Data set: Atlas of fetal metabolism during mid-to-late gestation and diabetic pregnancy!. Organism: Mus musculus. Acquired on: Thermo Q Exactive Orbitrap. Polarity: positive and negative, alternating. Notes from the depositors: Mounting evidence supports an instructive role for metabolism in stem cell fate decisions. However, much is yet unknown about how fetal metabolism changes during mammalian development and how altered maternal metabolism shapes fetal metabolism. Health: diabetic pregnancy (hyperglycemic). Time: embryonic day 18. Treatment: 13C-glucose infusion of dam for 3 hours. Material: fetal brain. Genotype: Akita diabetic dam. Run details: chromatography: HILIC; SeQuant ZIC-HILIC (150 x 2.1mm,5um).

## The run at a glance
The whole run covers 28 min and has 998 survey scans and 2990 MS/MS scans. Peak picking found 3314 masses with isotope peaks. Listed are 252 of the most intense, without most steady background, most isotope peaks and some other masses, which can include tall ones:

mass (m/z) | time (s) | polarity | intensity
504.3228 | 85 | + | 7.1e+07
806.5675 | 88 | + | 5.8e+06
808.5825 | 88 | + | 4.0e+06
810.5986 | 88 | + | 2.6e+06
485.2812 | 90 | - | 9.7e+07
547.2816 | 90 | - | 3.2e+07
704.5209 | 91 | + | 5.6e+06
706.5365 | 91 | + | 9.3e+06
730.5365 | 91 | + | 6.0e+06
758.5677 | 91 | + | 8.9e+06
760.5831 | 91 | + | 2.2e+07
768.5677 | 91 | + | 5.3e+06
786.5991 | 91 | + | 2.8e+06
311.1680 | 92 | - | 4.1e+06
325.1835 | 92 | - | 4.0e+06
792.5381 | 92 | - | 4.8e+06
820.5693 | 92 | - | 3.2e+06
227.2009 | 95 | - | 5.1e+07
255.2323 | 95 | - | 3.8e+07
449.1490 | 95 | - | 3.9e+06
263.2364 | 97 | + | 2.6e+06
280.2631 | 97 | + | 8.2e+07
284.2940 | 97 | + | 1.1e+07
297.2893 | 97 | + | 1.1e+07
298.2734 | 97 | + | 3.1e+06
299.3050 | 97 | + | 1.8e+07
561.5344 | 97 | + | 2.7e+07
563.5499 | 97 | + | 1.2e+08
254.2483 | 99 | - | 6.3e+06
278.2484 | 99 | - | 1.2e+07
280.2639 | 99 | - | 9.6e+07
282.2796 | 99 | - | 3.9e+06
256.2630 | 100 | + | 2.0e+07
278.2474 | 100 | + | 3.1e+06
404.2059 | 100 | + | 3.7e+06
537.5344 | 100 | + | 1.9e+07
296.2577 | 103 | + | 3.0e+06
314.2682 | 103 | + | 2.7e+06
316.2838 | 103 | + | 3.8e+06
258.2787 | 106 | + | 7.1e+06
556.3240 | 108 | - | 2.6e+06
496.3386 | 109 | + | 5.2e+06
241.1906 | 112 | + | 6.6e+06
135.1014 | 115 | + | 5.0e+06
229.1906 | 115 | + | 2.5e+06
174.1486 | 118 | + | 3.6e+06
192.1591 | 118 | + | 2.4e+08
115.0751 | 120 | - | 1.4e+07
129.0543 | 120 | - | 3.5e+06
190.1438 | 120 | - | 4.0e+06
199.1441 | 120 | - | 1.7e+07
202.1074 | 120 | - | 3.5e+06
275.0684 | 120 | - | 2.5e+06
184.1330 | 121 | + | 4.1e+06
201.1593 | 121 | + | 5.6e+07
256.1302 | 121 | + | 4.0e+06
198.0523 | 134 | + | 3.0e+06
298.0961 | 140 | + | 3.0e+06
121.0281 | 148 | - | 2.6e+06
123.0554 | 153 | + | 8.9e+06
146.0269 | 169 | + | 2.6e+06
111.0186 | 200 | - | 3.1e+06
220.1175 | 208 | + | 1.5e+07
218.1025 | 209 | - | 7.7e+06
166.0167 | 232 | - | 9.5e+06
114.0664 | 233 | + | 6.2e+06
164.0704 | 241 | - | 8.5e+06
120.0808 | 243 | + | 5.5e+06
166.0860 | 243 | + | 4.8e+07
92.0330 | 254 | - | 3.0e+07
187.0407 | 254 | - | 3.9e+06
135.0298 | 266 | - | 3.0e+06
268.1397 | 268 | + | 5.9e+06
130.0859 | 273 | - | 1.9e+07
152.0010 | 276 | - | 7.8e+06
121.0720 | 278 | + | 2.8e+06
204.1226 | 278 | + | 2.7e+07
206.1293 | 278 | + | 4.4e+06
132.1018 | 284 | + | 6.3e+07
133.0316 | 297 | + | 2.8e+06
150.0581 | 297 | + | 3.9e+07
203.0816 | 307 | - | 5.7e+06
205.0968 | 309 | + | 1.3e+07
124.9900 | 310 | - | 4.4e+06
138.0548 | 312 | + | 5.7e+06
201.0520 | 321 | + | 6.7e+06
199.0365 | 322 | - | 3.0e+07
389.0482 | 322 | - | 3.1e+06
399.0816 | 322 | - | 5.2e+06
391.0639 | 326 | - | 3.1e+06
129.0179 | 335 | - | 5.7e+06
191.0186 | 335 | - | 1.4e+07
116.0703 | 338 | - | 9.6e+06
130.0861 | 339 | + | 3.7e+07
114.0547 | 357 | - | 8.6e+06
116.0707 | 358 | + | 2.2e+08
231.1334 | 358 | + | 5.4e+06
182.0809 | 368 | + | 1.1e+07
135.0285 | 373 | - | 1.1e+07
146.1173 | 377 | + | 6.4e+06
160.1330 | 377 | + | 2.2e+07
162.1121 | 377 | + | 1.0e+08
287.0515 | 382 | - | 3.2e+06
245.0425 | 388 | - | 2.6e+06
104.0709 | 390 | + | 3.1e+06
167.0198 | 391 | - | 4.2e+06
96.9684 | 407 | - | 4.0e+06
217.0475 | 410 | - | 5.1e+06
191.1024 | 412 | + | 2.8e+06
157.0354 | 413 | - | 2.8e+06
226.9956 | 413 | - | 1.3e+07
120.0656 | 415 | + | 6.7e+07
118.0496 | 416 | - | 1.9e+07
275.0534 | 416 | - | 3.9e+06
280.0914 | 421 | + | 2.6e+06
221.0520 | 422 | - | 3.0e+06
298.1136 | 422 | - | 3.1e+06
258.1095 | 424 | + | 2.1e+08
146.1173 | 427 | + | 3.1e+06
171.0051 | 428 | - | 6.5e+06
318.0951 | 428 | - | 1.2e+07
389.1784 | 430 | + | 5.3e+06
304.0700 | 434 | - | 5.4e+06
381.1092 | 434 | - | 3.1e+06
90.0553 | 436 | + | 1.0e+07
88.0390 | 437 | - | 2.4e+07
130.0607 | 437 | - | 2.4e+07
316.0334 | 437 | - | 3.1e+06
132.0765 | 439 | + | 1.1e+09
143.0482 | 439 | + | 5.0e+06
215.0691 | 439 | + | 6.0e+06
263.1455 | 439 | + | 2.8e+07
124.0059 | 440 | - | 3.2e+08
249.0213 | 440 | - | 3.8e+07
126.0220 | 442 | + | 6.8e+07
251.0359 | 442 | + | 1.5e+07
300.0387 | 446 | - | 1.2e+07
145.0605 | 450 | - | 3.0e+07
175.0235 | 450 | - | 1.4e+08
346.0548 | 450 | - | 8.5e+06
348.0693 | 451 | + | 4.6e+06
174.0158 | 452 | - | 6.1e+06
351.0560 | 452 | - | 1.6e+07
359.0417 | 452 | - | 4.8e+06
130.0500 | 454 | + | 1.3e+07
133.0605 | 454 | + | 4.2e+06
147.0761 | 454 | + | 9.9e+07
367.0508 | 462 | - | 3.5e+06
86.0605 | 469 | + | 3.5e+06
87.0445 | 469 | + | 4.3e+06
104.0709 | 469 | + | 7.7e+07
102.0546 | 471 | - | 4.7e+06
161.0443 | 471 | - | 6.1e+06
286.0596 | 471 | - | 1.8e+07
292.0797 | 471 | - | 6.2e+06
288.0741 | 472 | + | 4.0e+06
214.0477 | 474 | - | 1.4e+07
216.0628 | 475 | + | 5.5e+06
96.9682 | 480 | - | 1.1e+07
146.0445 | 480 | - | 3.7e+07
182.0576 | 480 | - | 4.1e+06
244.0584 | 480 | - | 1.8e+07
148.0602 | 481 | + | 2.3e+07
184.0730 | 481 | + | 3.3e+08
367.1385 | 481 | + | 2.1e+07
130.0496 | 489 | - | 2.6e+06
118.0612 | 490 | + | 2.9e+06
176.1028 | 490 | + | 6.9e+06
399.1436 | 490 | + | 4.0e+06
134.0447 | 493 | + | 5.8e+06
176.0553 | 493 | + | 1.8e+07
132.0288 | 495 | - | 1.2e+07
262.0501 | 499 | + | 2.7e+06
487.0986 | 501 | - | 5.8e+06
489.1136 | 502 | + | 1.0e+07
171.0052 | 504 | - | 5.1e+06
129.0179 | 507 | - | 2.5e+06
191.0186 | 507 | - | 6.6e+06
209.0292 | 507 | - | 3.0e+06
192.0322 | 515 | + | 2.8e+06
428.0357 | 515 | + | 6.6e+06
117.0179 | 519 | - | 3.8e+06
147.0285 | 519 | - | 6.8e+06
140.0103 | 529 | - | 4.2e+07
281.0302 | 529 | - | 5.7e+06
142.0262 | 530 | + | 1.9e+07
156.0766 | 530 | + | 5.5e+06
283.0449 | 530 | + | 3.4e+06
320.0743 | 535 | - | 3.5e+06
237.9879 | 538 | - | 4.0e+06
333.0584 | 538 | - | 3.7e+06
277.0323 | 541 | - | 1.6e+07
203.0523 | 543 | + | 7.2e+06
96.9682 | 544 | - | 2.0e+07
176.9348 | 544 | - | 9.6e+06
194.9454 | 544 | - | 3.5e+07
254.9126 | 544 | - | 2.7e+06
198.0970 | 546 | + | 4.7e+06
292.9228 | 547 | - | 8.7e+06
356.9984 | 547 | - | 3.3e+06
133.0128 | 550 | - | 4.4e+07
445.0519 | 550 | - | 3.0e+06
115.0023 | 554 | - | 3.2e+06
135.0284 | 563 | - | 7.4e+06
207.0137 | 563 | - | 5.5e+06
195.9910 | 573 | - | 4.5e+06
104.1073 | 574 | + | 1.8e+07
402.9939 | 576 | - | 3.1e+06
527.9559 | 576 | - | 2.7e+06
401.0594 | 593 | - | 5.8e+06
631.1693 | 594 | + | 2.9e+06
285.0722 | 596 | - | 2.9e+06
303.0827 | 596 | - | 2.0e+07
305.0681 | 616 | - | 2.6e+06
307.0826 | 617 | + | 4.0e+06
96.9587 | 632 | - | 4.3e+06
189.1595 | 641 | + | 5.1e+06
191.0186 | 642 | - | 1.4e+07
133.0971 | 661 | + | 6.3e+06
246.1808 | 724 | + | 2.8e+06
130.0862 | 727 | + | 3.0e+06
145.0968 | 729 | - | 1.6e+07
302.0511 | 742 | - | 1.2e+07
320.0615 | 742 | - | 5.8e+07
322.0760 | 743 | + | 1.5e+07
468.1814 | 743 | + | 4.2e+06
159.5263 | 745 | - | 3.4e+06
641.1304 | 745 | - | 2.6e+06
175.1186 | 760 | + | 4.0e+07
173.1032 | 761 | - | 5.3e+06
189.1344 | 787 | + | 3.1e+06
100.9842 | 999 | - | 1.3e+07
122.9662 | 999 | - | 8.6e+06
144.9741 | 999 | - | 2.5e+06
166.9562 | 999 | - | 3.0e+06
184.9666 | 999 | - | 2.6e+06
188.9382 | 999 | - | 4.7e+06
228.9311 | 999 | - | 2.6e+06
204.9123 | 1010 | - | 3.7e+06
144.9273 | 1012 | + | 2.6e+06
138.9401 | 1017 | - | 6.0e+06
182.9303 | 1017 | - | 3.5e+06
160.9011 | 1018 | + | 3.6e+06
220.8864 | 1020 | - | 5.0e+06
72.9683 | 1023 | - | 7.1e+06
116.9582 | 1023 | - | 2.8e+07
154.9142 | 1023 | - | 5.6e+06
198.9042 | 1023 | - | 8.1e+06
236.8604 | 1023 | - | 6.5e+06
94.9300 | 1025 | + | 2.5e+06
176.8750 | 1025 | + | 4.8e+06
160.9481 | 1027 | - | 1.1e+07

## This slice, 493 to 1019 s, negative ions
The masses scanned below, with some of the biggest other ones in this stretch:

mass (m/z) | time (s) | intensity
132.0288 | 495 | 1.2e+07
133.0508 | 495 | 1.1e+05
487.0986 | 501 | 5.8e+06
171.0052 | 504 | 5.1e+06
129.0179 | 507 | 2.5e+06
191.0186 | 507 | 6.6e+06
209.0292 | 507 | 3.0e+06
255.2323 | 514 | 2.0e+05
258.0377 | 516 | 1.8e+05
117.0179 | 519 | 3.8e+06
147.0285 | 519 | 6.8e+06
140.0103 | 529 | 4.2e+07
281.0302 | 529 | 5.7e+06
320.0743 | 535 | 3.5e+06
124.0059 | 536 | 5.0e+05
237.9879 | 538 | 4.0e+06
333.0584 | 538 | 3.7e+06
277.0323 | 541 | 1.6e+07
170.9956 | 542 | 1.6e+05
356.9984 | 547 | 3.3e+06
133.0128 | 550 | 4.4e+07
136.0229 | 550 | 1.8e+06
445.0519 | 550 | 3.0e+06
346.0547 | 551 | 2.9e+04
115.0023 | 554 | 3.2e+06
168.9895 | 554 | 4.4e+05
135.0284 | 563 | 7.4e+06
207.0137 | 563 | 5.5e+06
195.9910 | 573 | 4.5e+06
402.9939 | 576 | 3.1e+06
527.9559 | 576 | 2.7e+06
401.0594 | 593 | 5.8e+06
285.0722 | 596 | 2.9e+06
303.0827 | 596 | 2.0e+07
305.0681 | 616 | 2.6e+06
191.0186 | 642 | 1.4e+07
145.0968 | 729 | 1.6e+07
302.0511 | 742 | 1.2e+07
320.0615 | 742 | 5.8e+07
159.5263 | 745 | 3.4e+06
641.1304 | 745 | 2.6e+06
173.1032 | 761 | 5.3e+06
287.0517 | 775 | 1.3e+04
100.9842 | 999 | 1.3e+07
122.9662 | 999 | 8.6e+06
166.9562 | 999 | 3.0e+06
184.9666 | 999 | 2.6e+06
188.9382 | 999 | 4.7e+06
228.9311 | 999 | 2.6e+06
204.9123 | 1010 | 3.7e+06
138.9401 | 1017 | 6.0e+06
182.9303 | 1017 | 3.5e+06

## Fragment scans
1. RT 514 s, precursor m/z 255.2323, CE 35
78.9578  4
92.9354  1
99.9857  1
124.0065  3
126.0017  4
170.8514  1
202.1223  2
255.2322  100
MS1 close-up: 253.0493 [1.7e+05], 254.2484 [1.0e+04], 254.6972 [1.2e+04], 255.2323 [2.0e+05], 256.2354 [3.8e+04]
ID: Ion formula probably C16H31O2-.

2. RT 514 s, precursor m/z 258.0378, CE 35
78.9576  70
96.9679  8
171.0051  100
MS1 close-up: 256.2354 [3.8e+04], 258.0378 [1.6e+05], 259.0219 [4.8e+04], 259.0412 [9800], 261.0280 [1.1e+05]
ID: Ion formula probably C6H13NO8P-. A better scan would help confirm this.

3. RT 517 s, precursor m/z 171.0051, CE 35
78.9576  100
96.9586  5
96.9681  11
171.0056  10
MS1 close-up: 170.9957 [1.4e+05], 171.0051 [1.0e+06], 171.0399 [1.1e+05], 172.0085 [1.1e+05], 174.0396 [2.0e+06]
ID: Ion formula C3H8O6P-; adduct and structure open.

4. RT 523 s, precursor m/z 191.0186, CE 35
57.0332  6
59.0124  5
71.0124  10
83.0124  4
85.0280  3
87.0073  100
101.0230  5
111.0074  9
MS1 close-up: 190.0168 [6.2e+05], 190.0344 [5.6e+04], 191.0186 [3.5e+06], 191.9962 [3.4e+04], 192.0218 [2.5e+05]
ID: C6H7O7-; most likely C6H8O7 as [M-H]-. No structure assigned.

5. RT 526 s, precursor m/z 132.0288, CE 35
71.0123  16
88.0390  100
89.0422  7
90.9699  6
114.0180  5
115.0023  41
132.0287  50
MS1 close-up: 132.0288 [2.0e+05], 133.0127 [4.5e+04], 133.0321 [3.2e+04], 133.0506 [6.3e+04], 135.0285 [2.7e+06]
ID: Mass differences fit NH3 to 115.0023, CO2 to 88.0390. Formula: undetermined. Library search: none.

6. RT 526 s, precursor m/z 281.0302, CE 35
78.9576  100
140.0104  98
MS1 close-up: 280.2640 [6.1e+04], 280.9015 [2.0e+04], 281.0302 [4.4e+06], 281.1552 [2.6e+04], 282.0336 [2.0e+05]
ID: Ion formula C4H15N2O8P2-; adduct and structure open. Another ion of the same compound would help confirm this.

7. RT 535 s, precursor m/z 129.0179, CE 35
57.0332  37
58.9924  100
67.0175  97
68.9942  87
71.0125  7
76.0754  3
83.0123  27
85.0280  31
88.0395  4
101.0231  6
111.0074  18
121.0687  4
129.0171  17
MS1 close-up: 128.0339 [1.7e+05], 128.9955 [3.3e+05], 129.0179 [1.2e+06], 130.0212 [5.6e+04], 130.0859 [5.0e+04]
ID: Mass differences fit H2O to 111.0074, CO2 to 85.0280, CH2O2 to 83.0123. Formula: undetermined. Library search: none.

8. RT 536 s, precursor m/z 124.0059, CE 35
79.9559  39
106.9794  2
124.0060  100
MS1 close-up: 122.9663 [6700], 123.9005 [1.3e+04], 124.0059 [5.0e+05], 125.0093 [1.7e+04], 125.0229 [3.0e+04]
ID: Reads as inorganic or metal-containing ion.

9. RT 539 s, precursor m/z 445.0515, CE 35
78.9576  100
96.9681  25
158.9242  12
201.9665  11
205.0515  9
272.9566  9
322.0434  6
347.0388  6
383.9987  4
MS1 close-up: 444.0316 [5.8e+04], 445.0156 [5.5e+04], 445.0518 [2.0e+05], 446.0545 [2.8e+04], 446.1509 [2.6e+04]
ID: Likely Cdp-ethanolamine, NCCOP(=O)(O)OP(=O)(O)OCC1OC(n2ccc(N)nc2=O)C(O)C1O (C11H20N4O11P2, [M-H]-).

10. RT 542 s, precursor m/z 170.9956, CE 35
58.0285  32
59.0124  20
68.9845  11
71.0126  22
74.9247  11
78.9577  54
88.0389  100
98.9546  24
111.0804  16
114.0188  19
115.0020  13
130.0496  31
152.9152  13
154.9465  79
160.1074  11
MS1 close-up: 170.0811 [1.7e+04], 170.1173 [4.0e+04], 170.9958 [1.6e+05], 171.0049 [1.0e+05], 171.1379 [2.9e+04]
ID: Reads as inorganic or metal-containing ion. A better scan would help confirm this.

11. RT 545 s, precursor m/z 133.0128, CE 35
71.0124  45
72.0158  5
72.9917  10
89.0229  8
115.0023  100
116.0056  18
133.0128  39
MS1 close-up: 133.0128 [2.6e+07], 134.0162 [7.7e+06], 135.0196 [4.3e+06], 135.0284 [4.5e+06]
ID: Mass differences fit H2O to 115.0023, C2H4O2 to 72.9917. Formula: undetermined. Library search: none.

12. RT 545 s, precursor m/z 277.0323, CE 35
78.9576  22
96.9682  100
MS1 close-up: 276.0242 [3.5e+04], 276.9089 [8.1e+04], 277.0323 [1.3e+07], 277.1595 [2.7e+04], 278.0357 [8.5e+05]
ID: Ion formula C6H14O10P-; adduct and structure open.

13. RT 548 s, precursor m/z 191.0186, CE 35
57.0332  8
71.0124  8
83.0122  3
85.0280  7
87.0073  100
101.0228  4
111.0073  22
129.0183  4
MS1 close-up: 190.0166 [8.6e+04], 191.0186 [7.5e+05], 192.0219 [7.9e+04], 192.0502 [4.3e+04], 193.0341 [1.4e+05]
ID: C6H7O7-; most likely C6H8O7 as [M-H]-. No structure assigned.

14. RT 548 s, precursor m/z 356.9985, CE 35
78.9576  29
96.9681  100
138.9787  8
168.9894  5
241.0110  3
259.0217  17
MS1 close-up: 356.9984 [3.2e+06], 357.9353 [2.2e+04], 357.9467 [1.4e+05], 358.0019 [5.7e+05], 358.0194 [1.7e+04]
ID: Ion formula C6H15O13P2-; adduct and structure open. Another ion of the same compound would help confirm this.

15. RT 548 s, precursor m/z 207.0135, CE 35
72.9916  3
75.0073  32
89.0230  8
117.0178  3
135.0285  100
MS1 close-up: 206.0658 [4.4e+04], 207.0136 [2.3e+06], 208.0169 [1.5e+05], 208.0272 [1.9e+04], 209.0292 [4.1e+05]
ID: Ion formula probably C6H7O8-. A better scan would help confirm this.

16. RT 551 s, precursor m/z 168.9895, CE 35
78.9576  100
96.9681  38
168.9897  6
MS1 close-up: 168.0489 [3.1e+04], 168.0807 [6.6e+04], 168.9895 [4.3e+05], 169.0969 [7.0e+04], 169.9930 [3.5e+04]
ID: Ion formula C3H6O6P-; adduct and structure open.

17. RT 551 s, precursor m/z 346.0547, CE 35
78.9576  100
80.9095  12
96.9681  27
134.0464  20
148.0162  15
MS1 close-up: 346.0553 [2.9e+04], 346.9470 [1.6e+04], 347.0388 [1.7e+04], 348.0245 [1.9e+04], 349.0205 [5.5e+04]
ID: Ion formula C10H13N5O7P-; adduct and structure open. A better scan would help confirm this. Much of the strong signal is not assigned to this ion.

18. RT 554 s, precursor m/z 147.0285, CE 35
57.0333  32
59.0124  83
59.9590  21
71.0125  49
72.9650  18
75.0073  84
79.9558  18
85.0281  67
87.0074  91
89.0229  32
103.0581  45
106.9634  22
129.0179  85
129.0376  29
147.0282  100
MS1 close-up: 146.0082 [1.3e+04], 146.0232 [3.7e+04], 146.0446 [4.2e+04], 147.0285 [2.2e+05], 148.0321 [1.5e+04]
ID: Mass differences fit H2O to 129.0179, C2H4O2 to 87.0074. Formula: undetermined. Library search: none.

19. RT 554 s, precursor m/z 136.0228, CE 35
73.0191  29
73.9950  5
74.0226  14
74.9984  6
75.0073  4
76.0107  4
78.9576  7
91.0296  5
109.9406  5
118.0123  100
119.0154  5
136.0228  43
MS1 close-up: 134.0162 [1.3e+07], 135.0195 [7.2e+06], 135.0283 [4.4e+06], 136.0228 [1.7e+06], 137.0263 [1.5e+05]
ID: Mass differences fit H2O to 118.0123. Formula: undetermined. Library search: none.

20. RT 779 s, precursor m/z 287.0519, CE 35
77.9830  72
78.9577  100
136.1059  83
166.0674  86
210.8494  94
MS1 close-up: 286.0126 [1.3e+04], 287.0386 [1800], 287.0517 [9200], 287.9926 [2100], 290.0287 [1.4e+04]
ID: Reads as inorganic or metal-containing ion.

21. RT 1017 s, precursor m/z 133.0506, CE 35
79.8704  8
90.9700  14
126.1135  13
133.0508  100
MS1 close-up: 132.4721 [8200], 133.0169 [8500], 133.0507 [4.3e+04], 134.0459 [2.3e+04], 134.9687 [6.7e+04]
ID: Ion formula probably C5H9O4-.

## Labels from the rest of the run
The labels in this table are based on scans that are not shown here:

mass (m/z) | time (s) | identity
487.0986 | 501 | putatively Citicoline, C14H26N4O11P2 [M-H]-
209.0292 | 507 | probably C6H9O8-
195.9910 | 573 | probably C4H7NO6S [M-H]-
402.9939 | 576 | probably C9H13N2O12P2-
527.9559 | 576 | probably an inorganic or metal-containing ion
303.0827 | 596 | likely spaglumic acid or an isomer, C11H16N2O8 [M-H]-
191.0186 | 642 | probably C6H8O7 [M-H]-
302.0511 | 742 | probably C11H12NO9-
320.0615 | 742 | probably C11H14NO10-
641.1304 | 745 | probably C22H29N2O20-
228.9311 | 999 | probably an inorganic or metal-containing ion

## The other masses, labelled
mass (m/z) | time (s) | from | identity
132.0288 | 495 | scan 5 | unassigned
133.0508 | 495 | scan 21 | tentatively C5H9O4-
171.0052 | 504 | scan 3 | probably C3H8O6P-
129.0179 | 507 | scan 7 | unassigned
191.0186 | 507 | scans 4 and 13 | probably C6H8O7 [M-H]-
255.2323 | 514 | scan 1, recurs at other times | tentatively C16H31O2- (perhaps background, or a peak's tail)
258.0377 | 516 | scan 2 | tentatively C6H13NO8P-
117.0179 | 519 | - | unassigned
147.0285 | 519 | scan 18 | unassigned
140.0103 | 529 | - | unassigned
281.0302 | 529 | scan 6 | probably C4H15N2O8P2-
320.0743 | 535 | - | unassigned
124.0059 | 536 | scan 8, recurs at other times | probably an inorganic or metal-containing ion (perhaps background, or a peak's tail)
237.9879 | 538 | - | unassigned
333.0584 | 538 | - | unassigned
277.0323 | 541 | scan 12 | probably C6H14O10P-
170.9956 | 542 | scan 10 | probably an inorganic or metal-containing ion
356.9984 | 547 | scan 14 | probably C6H15O13P2-
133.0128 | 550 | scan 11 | unassigned
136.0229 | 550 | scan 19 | unassigned
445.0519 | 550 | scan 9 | likely Cdp-ethanolamine, C11H20N4O11P2 [M-H]-
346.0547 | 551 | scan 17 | probably C10H13N5O7P- (the spectrum may be mixed)
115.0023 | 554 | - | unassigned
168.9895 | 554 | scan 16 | probably C3H6O6P-
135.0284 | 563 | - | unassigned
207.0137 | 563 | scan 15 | tentatively C6H7O8-
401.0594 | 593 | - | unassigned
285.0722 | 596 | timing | probably [M-H-H2O]- of the molecule that gives 303.0827 (likely spaglumic acid or an isomer)
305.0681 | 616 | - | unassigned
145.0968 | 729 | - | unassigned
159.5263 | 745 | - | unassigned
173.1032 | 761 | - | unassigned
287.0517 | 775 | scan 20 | probably an inorganic or metal-containing ion
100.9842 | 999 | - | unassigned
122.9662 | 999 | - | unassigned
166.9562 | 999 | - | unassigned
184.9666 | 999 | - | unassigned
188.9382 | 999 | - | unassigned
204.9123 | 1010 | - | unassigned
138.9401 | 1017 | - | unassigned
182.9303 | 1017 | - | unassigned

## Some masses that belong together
- At 596 s, 2 masses probably come from one molecule, likely spaglumic acid or an isomer (C11H16N2O8): 303.0827 [M-H]- and 285.0722 [M-H-H2O]-.